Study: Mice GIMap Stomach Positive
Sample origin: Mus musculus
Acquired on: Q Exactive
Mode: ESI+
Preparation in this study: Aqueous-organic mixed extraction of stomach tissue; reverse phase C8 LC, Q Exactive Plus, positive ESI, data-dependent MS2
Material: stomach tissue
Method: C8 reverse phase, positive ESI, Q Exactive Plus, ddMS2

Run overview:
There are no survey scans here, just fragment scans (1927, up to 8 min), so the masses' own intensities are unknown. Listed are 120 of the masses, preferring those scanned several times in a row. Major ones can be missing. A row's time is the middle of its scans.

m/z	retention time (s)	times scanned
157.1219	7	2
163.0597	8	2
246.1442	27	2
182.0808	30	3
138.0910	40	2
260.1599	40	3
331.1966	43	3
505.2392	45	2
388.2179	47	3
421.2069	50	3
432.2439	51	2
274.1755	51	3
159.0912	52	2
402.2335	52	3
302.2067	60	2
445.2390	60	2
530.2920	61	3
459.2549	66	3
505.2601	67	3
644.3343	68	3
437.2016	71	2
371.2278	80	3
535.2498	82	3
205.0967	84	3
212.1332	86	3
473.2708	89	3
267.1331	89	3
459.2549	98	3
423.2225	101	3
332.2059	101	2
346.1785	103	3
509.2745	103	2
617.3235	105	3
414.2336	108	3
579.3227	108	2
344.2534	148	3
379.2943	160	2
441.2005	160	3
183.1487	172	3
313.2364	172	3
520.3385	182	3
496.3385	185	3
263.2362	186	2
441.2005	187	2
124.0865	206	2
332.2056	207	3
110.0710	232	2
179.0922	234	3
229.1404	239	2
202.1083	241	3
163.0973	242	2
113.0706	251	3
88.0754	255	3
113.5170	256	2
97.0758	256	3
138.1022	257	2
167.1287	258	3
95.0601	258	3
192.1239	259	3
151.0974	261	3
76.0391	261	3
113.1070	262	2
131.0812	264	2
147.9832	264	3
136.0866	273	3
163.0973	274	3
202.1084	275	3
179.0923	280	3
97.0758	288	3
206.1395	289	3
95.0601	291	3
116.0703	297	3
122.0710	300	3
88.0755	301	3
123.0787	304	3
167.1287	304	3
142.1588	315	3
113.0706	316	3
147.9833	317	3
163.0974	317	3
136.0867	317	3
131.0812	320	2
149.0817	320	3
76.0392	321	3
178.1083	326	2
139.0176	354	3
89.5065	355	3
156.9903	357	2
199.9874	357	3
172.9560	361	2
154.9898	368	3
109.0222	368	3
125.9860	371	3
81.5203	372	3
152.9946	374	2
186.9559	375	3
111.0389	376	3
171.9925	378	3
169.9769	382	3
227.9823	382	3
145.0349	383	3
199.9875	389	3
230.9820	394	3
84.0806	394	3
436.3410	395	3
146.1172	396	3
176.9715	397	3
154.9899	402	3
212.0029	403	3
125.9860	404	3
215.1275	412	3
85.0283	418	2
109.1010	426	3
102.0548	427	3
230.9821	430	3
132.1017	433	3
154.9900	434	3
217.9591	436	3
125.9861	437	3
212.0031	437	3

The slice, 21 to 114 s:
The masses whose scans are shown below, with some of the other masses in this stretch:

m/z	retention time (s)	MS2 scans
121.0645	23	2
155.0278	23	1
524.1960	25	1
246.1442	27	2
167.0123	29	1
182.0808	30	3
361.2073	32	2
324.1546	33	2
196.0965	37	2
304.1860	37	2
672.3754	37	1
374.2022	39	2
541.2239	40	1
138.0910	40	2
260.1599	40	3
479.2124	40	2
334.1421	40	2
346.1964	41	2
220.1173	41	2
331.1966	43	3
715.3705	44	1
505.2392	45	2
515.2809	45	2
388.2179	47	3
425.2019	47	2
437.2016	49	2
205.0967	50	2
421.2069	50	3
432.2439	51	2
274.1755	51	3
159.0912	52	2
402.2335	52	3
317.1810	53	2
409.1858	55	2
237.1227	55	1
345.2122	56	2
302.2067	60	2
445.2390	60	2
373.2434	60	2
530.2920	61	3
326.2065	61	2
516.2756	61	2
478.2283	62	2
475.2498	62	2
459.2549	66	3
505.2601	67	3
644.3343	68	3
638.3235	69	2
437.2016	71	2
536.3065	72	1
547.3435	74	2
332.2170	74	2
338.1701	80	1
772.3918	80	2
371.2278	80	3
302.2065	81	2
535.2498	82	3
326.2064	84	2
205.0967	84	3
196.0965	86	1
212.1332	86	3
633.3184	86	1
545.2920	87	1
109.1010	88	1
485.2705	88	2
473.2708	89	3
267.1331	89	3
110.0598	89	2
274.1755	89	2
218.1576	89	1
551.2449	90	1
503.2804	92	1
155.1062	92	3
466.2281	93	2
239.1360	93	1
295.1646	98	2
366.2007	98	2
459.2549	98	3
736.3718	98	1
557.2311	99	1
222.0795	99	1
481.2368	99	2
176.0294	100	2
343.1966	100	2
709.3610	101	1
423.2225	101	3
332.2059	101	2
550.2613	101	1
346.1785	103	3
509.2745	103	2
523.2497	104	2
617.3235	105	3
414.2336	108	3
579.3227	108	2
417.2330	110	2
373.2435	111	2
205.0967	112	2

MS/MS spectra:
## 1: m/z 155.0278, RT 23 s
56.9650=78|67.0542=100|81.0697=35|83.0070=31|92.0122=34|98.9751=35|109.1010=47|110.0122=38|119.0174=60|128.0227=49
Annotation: Small ions: 67.0542 C5H7+. No confident formula. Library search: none.

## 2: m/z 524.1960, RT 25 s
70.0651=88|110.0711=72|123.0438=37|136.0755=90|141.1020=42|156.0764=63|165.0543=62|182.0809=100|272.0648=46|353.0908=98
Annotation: Small ions: 156.0764 C6H10N3O2+, 141.1020 C7H13N2O+, 136.0755 C8H10NO+, 123.0438 C7H7O2+, 110.0711 C5H8N3+, 70.0651 C4H8N+. Commonly read as 136.0755 (tyrosine immonium), 110.0711 (histidine immonium), 70.0651 (proline immonium), though other structures fit. No confident formula. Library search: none.

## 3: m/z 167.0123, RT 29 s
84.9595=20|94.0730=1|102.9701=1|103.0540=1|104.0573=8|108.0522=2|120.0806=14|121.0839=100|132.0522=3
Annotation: Reads as inorganic or metal-containing ion. This scan alone may not settle the call.

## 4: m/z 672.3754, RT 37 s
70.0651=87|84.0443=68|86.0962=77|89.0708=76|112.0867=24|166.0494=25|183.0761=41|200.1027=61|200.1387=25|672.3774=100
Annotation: Small ions: 112.0867 C5H10N3+, 89.0708 C3H9N2O+, 86.0962 C5H12N+, 84.0443 C4H6NO+, 70.0651 C4H8N+. Commonly read as 86.0962 (leucine or isoleucine immonium), 84.0443 (glutamate or glutamine fragment), 70.0651 (proline immonium), though other structures fit. No confident formula. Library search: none.

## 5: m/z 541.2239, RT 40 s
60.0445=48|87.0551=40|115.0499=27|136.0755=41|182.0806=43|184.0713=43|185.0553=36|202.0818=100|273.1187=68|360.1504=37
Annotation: Small ions: 136.0755 C8H10NO+, 115.0499 C4H7N2O2+, 87.0551 C3H7N2O+, 60.0445 C2H6NO+. Commonly read as 136.0755 (tyrosine immonium), though other structures fit. Formula candidates: C22H33N6O10+, score 0.24. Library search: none.

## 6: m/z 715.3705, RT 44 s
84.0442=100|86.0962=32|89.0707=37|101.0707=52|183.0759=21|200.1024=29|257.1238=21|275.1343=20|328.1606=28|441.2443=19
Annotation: Small ions: 101.0707 C4H9N2O+, 89.0707 C3H9N2O+, 86.0962 C5H12N+, 84.0442 C4H6NO+. Commonly read as 86.0962 (leucine or isoleucine immonium), 84.0442 (glutamate or glutamine fragment), though other structures fit. Formula candidates: C28H55N6O15+, score 0.09. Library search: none.

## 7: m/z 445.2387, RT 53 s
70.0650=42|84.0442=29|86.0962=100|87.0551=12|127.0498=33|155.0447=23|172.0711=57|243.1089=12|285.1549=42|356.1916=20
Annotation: C18H33N6O7+; most likely C18H32N6O7 as [M+H]+. No structure assigned. Class: Polypeptides.
Ranked candidates for C18H32N6O7 [M+H]+: CC(C)CC(NC(=O)C(CC(N)=O)NC(=O)CN)C(=O)NC(C)C(=O)NC(C)C(=O)O (in silico) 0.11 | none of these 0.89
Annotated peaks: 70.0650 C4H8N+ | 84.0442 C4H6NO+ | 86.0962 C5H12N+ | 87.0551 C3H7N2O+ | 127.0498 C5H7N2O2+ | 155.0447 C6H7N2O3+ | 172.0711 C6H10N3O3+ | 243.1089 C9H15N4O4+ | 285.1549 C12H21N4O4+ | 356.1916 C15H26N5O5+ (loss of C3H7NO2)

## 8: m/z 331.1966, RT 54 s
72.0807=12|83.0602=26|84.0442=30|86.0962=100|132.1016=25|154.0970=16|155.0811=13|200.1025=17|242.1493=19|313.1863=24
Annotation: C14H27N4O5+; most likely C14H26N4O5 as [M+H]+. No structure assigned.
Ranked candidates for C14H26N4O5 [M+H]+: Leu-Gln-Ala, CC(C)CC(N)C(=O)NC(CCC(N)=O)C(=O)NC(C)C(=O)O 0.16 | Ile-Gln-Ala, CCC(C)C(N)C(=O)NC(CCC(N)=O)C(=O)NC(C)C(=O)O 0.06 | none of these 0.78
Annotated peaks: 72.0807 C4H10N+ | 83.0602 C4H7N2+ | 84.0442 C4H6NO+ | 86.0962 C5H12N+ | 132.1016 C6H14NO2+ | 154.0970 C7H12N3O+ | 155.0811 C7H11N2O2+ | 200.1025 C8H14N3O3+ | 242.1493 C11H20N3O3+ (loss of C3H7NO2) | 313.1863 C14H25N4O4+ (loss of H2O)

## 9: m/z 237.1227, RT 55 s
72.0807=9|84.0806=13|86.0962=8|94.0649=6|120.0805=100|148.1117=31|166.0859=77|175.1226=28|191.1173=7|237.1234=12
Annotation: C12H17N2O3+; most likely C12H16N2O3 as [M+H]+. No structure assigned.
Ranked candidates for C12H16N2O3 [M+H]+: Ala-phe, CC(N)C(=O)NC(Cc1ccccc1)C(=O)O 0.18 | none of these 0.82
Annotated peaks: 72.0807 C4H10N+ | 84.0806 C5H10N+ | 86.0962 C5H12N+ | 94.0649 C6H8N+ | 120.0805 C8H10N+ | 148.1117 C10H14N+ (loss of C2H3NO3) | 166.0859 C9H12NO2+ (loss of C3H5NO) | 175.1226 C11H15N2+ (loss of CH2O3) | 191.1173 C11H15N2O+ (loss of CH2O2) | 237.1234 precursor

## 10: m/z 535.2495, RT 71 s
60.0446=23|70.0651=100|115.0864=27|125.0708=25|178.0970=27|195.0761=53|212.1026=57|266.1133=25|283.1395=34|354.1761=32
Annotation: C24H35N6O8+; most likely C24H34N6O8 as [M+H]+. No structure assigned. Class: Polypeptides.
Ranked candidates for C24H34N6O8 [M+H]+: CC(NC(=O)C(C)NC(=O)C1CCCN1C(=O)C(N)CC(N)=O)C(=O)NC(Cc1ccc(O)cc1)C(=O)O (in silico) 0.23 | none of these 0.77
Annotated peaks: 60.0446 C2H6NO+ | 70.0651 C4H8N+ | 115.0864 C5H11N2O+ | 125.0708 C6H9N2O+ | 178.0970 C9H12N3O+ | 195.0761 C9H11N2O3+ | 212.1026 C9H14N3O3+ | 266.1133 C12H16N3O4+ | 283.1395 C12H19N4O4+ | 354.1761 C15H24N5O5+

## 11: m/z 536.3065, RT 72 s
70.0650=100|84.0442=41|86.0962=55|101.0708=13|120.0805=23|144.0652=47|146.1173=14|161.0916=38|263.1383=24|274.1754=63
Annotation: Best ion formula, uncertain: C26H42N5O7+.
Annotated peaks: 70.0650 C4H8N+ | 84.0442 C4H6NO+ | 86.0962 C5H12N+ | 101.0708 C4H9N2O+ | 120.0805 C8H10N+ | 144.0652 C6H10NO3+ | 146.1173 C7H16NO2+ | 161.0916 C6H13N2O3+ | 263.1383 C14H19N2O3+ | 274.1754 C12H24N3O4+

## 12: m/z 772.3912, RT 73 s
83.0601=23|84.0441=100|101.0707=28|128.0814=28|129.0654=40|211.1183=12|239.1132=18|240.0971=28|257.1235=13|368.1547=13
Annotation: C31H54N11O12+; most likely C31H53N11O12 as [M+H]+. No structure assigned.
Ranked candidates for C31H53N11O12 [M+H]+: CC(C)CC(NC(=O)C(CCC(N)=O)NC(=O)C(CCC(N)=O)NC(=O)C(CCC(N)=O)NC(=O)C(CCC(N)=O)NC(=O)C(N)CCC(N)=O)C(=O)O (in silico) 0.13 | none of these 0.87
Annotated peaks: 83.0601 C4H7N2+ | 84.0441 C4H6NO+ | 101.0707 C4H9N2O+ | 128.0814 C5H10N3O+ | 129.0654 C5H9N2O2+ | 211.1183 C9H15N4O2+ | 239.1132 C10H15N4O3+ | 240.0971 C10H14N3O4+

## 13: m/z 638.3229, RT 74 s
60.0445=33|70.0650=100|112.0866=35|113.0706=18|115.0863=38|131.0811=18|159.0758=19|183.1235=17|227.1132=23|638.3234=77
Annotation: Small ions: 159.0758 C6H11N2O3+, 131.0811 C5H11N2O2+, 115.0863 C5H11N2O+, 113.0706 C5H9N2O+, 112.0866 C5H10N3+, 70.0650 C4H8N+, 60.0445 C2H6NO+. Commonly read as 70.0650 (proline immonium), though other structures fit. Formula candidates: C26H48N5O13+, score 0.12. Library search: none.

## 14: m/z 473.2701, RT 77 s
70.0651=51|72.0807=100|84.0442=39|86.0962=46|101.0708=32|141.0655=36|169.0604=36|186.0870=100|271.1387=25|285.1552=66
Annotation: C20H37N6O7+; most likely C20H36N6O7 as [M+H]+. No structure assigned.
Ranked candidates for C20H36N6O7 [M+H]+: CC(NC(=O)C(NC(=O)C(NC(=O)C(CCC(N)=O)NC(=O)CN)C(C)C)C(C)C)C(=O)O (in silico) 0.13 | none of these 0.87
Annotated peaks: 70.0651 C4H8N+ | 72.0807 C4H10N+ | 84.0442 C4H6NO+ | 86.0962 C5H12N+ | 101.0708 C4H9N2O+ | 141.0655 C6H9N2O2+ | 169.0604 C7H9N2O3+ | 186.0870 C7H12N3O3+ | 271.1387 C11H19N4O4+ | 285.1552 C12H21N4O4+

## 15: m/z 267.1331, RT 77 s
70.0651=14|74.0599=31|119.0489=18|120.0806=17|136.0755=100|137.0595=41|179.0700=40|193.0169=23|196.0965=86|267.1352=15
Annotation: Tentatively COC(=O)C(Cc1ccc(O)cc1)NC(=O)C(C)N or a related isomer (C13H18N2O4, [M+H]+). Class: Carboxylic acids and derivatives.
Ranked candidates for C13H18N2O4 [M+H]+: COC(=O)C(Cc1ccc(O)cc1)NC(=O)C(C)N 0.40 | none of these 0.60
Annotated peaks: 70.0651 C4H8N+ | 74.0599 C3H8NO+ | 119.0489 C8H7O+ | 120.0806 C8H10N+ | 136.0755 C8H10NO+ | 137.0595 C8H9O2+ | 179.0700 C10H11O3+ (loss of C3H8N2O) | 196.0965 C10H14NO3+ (loss of C3H5NO) | 267.1352 precursor

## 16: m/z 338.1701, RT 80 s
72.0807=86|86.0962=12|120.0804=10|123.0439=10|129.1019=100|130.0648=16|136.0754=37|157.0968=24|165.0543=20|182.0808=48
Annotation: C16H24N3O5+; most likely C16H23N3O5 as [M+H]+. No structure assigned.
Ranked candidates for C16H23N3O5 [M+H]+: Gly-Val-Tyr, CC(C)C(NC(=O)CN)C(=O)NC(Cc1ccc(O)cc1)C(=O)O 0.45 | Val-Gly-Tyr, CC(C)C(N)C(=O)NCC(=O)NC(Cc1ccc(O)cc1)C(=O)O 0.05 | none of these 0.50
Annotated peaks: 72.0807 C4H10N+ | 86.0962 C5H12N+ | 120.0804 C8H10N+ | 123.0439 C7H7O2+ | 129.1019 C6H13N2O+ | 130.0648 C9H8N+ | 136.0754 C8H10NO+ | 157.0968 C7H13N2O2+ | 165.0543 C9H9O3+ | 182.0808 C9H12NO3+

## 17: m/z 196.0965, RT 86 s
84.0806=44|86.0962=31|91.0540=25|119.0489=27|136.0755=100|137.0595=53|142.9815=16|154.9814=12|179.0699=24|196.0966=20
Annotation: Ion formula C10H14NO3+; adduct and structure open.
Annotated peaks: 84.0806 C5H10N+ | 91.0540 C7H7+ | 119.0489 C8H7O+ (loss of C2H7NO2) | 136.0755 C8H10NO+ (loss of C2H4O2) | 137.0595 C8H9O2+ (loss of C2H5NO) | 179.0699 C10H11O3+ (loss of NH3) | 196.0966 precursor

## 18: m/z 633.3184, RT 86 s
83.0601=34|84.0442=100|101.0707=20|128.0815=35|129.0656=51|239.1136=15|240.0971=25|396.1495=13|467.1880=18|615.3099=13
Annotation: Best ion formula, uncertain: C25H45N8O11+.
Annotated peaks: 83.0601 C4H7N2+ | 84.0442 C4H6NO+ | 101.0707 C4H9N2O+ | 128.0815 C5H10N3O+ | 129.0656 C5H9N2O2+ | 239.1136 C10H15N4O3+ | 240.0971 C10H14N3O4+ | 467.1880 C21H29N3O9+• | 615.3099 C25H43N8O10+ (loss of H2O)

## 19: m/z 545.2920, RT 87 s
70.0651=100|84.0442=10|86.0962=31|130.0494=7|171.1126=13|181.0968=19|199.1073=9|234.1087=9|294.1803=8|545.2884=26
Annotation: C23H41N6O9+; most likely C23H40N6O9 as [M+H]+. No structure assigned. Class: Polypeptides.
Annotated peaks: 70.0651 C4H8N+ | 84.0442 C4H6NO+ | 86.0962 C5H12N+ | 130.0494 C5H8NO3+ | 171.1126 C8H15N2O2+ | 181.0968 C9H13N2O2+ | 199.1073 C9H15N2O3+ | 234.1087 C8H16N3O5+ | 294.1803 C15H24N3O3+ | 545.2884 precursor

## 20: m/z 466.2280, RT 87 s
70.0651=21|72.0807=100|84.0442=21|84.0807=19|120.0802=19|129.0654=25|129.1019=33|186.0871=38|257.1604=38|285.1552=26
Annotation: C21H32N5O7+; most likely C21H31N5O7 as [M+H]+. No structure assigned.
Annotated peaks: 70.0651 C4H8N+ | 72.0807 C4H10N+ | 84.0442 C4H6NO+ | 84.0807 C5H10N+ | 120.0802 C8H10N+ | 129.0654 C5H9N2O2+ | 129.1019 C6H13N2O+ | 186.0871 C7H12N3O3+ | 257.1604 C11H21N4O3+ | 285.1552 C12H21N4O4+

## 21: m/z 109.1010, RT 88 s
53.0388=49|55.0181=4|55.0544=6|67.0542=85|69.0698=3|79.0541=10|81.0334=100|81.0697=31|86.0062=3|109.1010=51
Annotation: Ion formula C8H13+; adduct and structure open.
Annotated peaks: 53.0388 C4H5+ (loss of C4H8) | 55.0544 C4H7+ (loss of C4H6) | 67.0542 C5H7+ (loss of C3H6) | 79.0541 C6H7+ (loss of C2H6) | 81.0697 C6H9+ (loss of C2H4) | 109.1010 precursor

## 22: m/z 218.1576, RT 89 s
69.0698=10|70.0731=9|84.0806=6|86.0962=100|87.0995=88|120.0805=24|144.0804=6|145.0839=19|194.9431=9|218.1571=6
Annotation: C10H21N2O3+; most likely C10H20N2O3 as [M+H]+. No structure assigned. Class: Carboxylic acids and derivatives. What was isolated is the M+1 isotope of that ion.

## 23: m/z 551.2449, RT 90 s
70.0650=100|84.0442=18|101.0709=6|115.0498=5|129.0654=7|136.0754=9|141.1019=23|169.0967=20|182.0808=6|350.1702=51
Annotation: C24H35N6O9+; most likely C24H34N6O9 as [M+H]+. No structure assigned. Class: Polypeptides.
Annotated peaks: 70.0650 C4H8N+ | 84.0442 C4H6NO+ | 101.0709 C4H9N2O+ | 115.0498 C4H7N2O2+ | 129.0654 C5H9N2O2+ | 136.0754 C8H10NO+ | 141.1019 C7H13N2O+ | 169.0967 C8H13N2O2+ | 182.0808 C9H12NO3+ | 350.1702 C17H24N3O5+

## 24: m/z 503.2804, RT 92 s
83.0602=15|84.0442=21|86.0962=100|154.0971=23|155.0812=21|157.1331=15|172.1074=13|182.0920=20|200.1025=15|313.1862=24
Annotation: C21H39N6O8+; most likely C21H38N6O8 as [M+H]+. No structure assigned.
Annotated peaks: 83.0602 C4H7N2+ | 84.0442 C4H6NO+ | 86.0962 C5H12N+ | 154.0971 C7H12N3O+ | 155.0812 C7H11N2O2+ | 157.1331 C8H17N2O+ | 172.1074 C7H14N3O2+ | 182.0920 C8H12N3O2+ | 200.1025 C8H14N3O3+ | 313.1862 C14H25N4O4+

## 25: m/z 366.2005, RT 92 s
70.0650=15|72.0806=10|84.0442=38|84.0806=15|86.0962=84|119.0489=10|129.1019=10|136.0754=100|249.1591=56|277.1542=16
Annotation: Tentatively Tyr-Ile-Ala, CCC(C)C(NC(=O)C(N)Cc1ccc(O)cc1)C(=O)NC(C)C(=O)O or a related isomer (C18H27N3O5, [M+H]+).
Annotated peaks: 70.0650 C4H8N+ | 72.0806 C4H10N+ | 84.0442 C4H6NO+ | 84.0806 C5H10N+ | 86.0962 C5H12N+ | 119.0489 C8H7O+ | 129.1019 C6H13N2O+ | 136.0754 C8H10NO+ | 249.1591 C14H21N2O2+ | 277.1542 C15H21N2O3+ (loss of C3H7NO2)

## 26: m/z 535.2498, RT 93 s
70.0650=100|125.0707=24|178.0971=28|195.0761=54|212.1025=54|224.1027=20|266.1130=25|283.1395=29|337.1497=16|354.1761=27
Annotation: C24H35N6O8+; most likely C24H34N6O8 as [M+H]+. No structure assigned. Class: Polypeptides.
Ranked candidates for C24H34N6O8 [M+H]+: CC(NC(=O)C(C)NC(=O)C1CCCN1C(=O)C(N)CC(N)=O)C(=O)NC(Cc1ccc(O)cc1)C(=O)O (in silico) 0.23 | none of these 0.77
Annotated peaks: 70.0650 C4H8N+ | 125.0707 C6H9N2O+ | 178.0971 C9H12N3O+ | 195.0761 C9H11N2O3+ | 212.1025 C9H14N3O3+ | 224.1027 C10H14N3O3+ | 266.1130 C12H16N3O4+ | 283.1395 C12H19N4O4+ | 337.1497 C15H21N4O5+ | 354.1761 C15H24N5O5+

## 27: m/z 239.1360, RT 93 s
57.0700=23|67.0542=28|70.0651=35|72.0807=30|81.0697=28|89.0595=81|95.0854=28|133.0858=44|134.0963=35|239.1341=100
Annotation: Small ions: 133.0858 C6H13O3+, 95.0854 C7H11+, 89.0595 C4H9O2+, 81.0697 C6H9+, 72.0807 C4H10N+, 70.0651 C4H8N+, 67.0542 C5H7+, 57.0700 C4H9+. Commonly read as 133.0858 (polyethylene glycol unit), 89.0595 (polyethylene glycol unit), 70.0651 (proline immonium), though other structures fit. No confident formula. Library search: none.

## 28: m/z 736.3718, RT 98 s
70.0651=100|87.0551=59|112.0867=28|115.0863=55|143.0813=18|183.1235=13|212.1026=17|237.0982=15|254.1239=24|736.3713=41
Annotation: Small ions: 143.0813 C6H11N2O2+, 115.0863 C5H11N2O+, 112.0867 C5H10N3+, 87.0551 C3H7N2O+, 70.0651 C4H8N+. Commonly read as 70.0651 (proline immonium), though other structures fit. No confident formula. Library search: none.

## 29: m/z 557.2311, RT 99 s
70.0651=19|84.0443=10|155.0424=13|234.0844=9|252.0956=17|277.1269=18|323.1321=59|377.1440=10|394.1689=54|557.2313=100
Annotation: C24H34N6NaO8+; most likely C24H34N6O8 as [M+Na]+. No structure assigned. Class: Polypeptides. Another ion of the same compound would help confirm this.
Annotated peaks: 70.0651 C4H8N+ | 84.0443 C4H6NO+ | 155.0424 C4H8N2NaO3+ | 234.0844 C9H13N3NaO3+ | 252.0956 C9H15N3NaO4+ | 323.1321 C12H20N4NaO5+ | 377.1440 C17H21N4O6+ | 394.1689 C15H25N5NaO6+ | 557.2313 precursor

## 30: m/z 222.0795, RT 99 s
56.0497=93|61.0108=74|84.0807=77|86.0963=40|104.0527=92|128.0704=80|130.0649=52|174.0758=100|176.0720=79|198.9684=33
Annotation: C8H16NO4S+; most likely C8H15NO4S as [M+H]+. No structure assigned. Class: Carboxylic acids and derivatives.
Annotated peaks: 56.0497 C3H6N+ | 61.0108 C2H5S+ | 84.0807 C5H10N+ | 86.0963 C5H12N+ | 104.0527 C4H10NS+ | 128.0704 C6H10NO2+ (loss of C2H6O2S) | 174.0758 C7H12NO4+ (loss of CH4S)

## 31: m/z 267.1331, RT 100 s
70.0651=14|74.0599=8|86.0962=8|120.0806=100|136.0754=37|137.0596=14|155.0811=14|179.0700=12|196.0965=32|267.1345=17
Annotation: Tentatively H-Thr-Phe-OH, CC(O)C(N)C(=O)NC(Cc1ccccc1)C(=O)O or a related isomer (C13H18N2O4, [M+H]+). Class: Carboxylic acids and derivatives.
Ranked candidates for C13H18N2O4 [M+H]+: H-Thr-Phe-OH, CC(O)C(N)C(=O)NC(Cc1ccccc1)C(=O)O 0.21 | none of these 0.79
Annotated peaks: 70.0651 C4H8N+ | 74.0599 C3H8NO+ | 86.0962 C5H12N+ | 120.0806 C8H10N+ | 136.0754 C8H10NO+ | 137.0596 C8H9O2+ | 155.0811 C7H11N2O2+ | 179.0700 C10H11O3+ (loss of C3H8N2O) | 196.0965 C10H14NO3+ (loss of C3H5NO) | 267.1345 precursor

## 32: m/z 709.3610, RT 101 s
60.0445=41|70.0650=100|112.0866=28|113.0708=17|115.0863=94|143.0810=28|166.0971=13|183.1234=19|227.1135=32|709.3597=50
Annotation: Small ions: 166.0971 C8H12N3O+, 143.0810 C6H11N2O2+, 115.0863 C5H11N2O+, 113.0708 C5H9N2O+, 112.0866 C5H10N3+, 70.0650 C4H8N+, 60.0445 C2H6NO+. Commonly read as 70.0650 (proline immonium), though other structures fit. No confident formula. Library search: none.

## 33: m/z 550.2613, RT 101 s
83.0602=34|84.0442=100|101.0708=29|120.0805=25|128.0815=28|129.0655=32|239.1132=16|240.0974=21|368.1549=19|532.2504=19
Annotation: C24H36N7O8+; most likely C24H35N7O8 as [M+H]+. No structure assigned. Class: Polypeptides.
Ranked candidates for C24H35N7O8 [M+H]+: NC(=O)CCC(N)C(=O)NC(CCC(N)=O)C(=O)NC(CCC(N)=O)C(=O)NC(Cc1ccccc1)C(=O)O (in silico) 0.22 | none of these 0.78
Annotated peaks: 83.0602 C4H7N2+ | 84.0442 C4H6NO+ | 101.0708 C4H9N2O+ | 120.0805 C8H10N+ | 128.0815 C5H10N3O+ | 129.0655 C5H9N2O2+ | 239.1132 C10H15N4O3+ | 240.0974 C10H14N3O4+ | 368.1549 C15H22N5O6+ | 532.2504 C24H34N7O7+ (loss of H2O)

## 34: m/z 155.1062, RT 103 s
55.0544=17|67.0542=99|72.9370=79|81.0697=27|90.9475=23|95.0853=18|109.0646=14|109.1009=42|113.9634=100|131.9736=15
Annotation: C9H15O2+; most likely C9H14O2 as [M+H]+. No structure assigned.
Annotated peaks: 55.0544 C4H7+ | 67.0542 C5H7+ (loss of C4H8O2) | 81.0697 C6H9+ (loss of C3H6O2) | 95.0853 C7H11+ (loss of C2H4O2) | 109.0646 C7H9O+ (loss of C2H6O) | 109.1009 C8H13+ (loss of CH2O2)

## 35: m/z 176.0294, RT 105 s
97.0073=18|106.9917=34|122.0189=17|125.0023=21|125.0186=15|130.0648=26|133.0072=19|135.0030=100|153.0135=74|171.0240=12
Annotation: No confident formula. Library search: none.

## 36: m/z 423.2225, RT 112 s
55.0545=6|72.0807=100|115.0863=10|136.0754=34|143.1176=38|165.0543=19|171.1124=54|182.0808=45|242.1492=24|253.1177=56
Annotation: Likely CC(NC(=O)C(C)NC(=O)C(N)C(C)C)C(=O)NC(Cc1ccc(O)cc1)C(=O)O or a close isomer (C20H30N4O6, [M+H]+). Class: Polypeptides.
Annotated peaks: 55.0545 C4H7+ | 72.0807 C4H10N+ | 115.0863 C5H11N2O+ | 136.0754 C8H10NO+ | 143.1176 C7H15N2O+ | 165.0543 C9H9O3+ | 171.1124 C8H15N2O2+ | 182.0808 C9H12NO3+ | 242.1492 C11H20N3O3+ | 253.1177 C12H17N2O4+

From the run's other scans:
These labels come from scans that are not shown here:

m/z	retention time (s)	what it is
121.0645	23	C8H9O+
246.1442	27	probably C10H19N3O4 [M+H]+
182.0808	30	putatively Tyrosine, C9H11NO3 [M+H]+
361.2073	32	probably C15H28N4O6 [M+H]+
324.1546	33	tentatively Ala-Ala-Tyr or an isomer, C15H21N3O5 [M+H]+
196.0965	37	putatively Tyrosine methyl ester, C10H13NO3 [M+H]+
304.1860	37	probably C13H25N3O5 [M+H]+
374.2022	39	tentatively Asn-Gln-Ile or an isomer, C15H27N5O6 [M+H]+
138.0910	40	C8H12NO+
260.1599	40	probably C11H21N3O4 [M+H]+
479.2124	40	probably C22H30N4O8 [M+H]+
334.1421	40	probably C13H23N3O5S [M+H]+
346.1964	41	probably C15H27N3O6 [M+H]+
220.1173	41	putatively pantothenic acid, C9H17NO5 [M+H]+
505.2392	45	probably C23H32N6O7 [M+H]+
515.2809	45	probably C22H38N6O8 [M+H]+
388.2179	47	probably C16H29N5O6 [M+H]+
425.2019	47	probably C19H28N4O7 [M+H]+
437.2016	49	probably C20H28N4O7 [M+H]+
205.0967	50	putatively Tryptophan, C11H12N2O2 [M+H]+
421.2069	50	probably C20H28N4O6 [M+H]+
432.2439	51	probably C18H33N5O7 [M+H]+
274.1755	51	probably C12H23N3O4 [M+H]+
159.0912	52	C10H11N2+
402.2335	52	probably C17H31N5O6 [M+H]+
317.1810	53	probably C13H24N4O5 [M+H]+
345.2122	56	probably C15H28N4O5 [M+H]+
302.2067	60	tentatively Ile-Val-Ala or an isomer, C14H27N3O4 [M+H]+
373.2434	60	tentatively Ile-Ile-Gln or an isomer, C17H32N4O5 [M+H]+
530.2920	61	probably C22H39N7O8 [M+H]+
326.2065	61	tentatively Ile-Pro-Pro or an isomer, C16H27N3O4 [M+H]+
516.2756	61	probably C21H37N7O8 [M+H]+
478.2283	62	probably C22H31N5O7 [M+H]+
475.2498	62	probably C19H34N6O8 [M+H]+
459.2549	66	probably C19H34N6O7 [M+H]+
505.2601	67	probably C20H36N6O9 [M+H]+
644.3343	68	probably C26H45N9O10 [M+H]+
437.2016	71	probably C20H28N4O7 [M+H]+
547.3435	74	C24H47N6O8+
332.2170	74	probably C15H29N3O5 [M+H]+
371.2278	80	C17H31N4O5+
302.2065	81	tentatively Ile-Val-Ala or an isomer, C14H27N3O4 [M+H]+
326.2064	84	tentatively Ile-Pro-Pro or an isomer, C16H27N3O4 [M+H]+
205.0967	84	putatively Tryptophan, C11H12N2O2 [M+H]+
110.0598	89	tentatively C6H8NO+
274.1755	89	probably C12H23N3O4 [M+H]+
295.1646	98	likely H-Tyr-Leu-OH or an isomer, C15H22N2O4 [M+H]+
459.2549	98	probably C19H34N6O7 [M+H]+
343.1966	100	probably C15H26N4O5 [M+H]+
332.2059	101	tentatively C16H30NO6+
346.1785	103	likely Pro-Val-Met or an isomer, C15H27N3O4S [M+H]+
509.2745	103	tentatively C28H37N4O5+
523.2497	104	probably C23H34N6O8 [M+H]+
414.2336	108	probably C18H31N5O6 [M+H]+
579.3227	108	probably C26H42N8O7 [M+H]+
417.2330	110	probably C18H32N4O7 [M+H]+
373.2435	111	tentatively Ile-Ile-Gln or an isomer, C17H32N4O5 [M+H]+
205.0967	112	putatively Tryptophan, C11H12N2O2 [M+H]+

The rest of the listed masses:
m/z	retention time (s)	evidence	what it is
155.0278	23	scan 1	unlabelled
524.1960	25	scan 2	unlabelled
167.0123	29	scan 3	probably an inorganic or metal-containing ion
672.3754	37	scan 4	unlabelled
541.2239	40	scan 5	unlabelled
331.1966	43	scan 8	probably C14H26N4O5 [M+H]+
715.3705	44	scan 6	unlabelled
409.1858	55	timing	probably [2M+H]+ of the molecule that gives 205.0967 (putatively Tryptophan)
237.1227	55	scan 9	probably C12H16N2O3 [M+H]+
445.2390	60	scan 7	probably C18H32N6O7 [M+H]+
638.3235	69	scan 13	unlabelled
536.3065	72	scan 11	tentatively C26H42N5O7+
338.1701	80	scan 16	probably C16H23N3O5 [M+H]+
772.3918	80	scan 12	probably C31H53N11O12 [M+H]+
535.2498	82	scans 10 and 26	probably C24H34N6O8 [M+H]+
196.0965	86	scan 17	C10H14NO3+
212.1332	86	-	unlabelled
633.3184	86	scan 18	tentatively C25H45N8O11+
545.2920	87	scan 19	probably C23H40N6O9 [M+H]+
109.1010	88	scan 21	C8H13+
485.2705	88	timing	probably [M+H-H2O]+ of the molecule that gives 503.2804 (C21H38N6O8)
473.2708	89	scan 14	probably C20H36N6O7 [M+H]+
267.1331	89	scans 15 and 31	tentatively COC(=O)C(Cc1ccc(O)cc1)NC(=O)C(C)N or an isomer, C13H18N2O4 [M+H]+
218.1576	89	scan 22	perhaps an isotope peak of C10H21N2O3+
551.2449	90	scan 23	probably C24H34N6O9 [M+H]+
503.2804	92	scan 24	probably C21H38N6O8 [M+H]+
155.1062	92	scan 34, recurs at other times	probably C9H14O2 [M+H]+ (perhaps background, or a peak's tail)
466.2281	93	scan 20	probably C21H31N5O7 [M+H]+
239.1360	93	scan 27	unlabelled
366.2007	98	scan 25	tentatively Tyr-Ile-Ala or an isomer, C18H27N3O5 [M+H]+
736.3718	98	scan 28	unlabelled
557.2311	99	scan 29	probably C24H34N6O8 [M+Na]+
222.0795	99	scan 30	probably C8H15NO4S [M+H]+
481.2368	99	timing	probably [M+Na]+ of the molecule that gives 459.2549 (C19H34N6O7)
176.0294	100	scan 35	unlabelled
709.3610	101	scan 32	unlabelled
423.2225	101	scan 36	likely CC(NC(=O)C(C)NC(=O)C(N)C(C)C)C(=O)NC(Cc1ccc(O)cc1)C(=O)O or an isomer, C20H30N4O6 [M+H]+
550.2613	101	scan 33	probably C24H35N7O8 [M+H]+
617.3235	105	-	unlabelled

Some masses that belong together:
- At 50 s, 2 masses probably come from one molecule, putatively Tryptophan (C11H12N2O2): 205.0967 [M+H]+ and 409.1858 [2M+H]+.
- At 92 s, 2 masses probably come from one molecule, C21H38N6O8: 503.2804 [M+H]+ and 485.2705 [M+H-H2O]+.
- At 98 s, 2 masses probably come from one molecule, C19H34N6O7: 459.2549 [M+H]+ and 481.2368 [M+Na]+.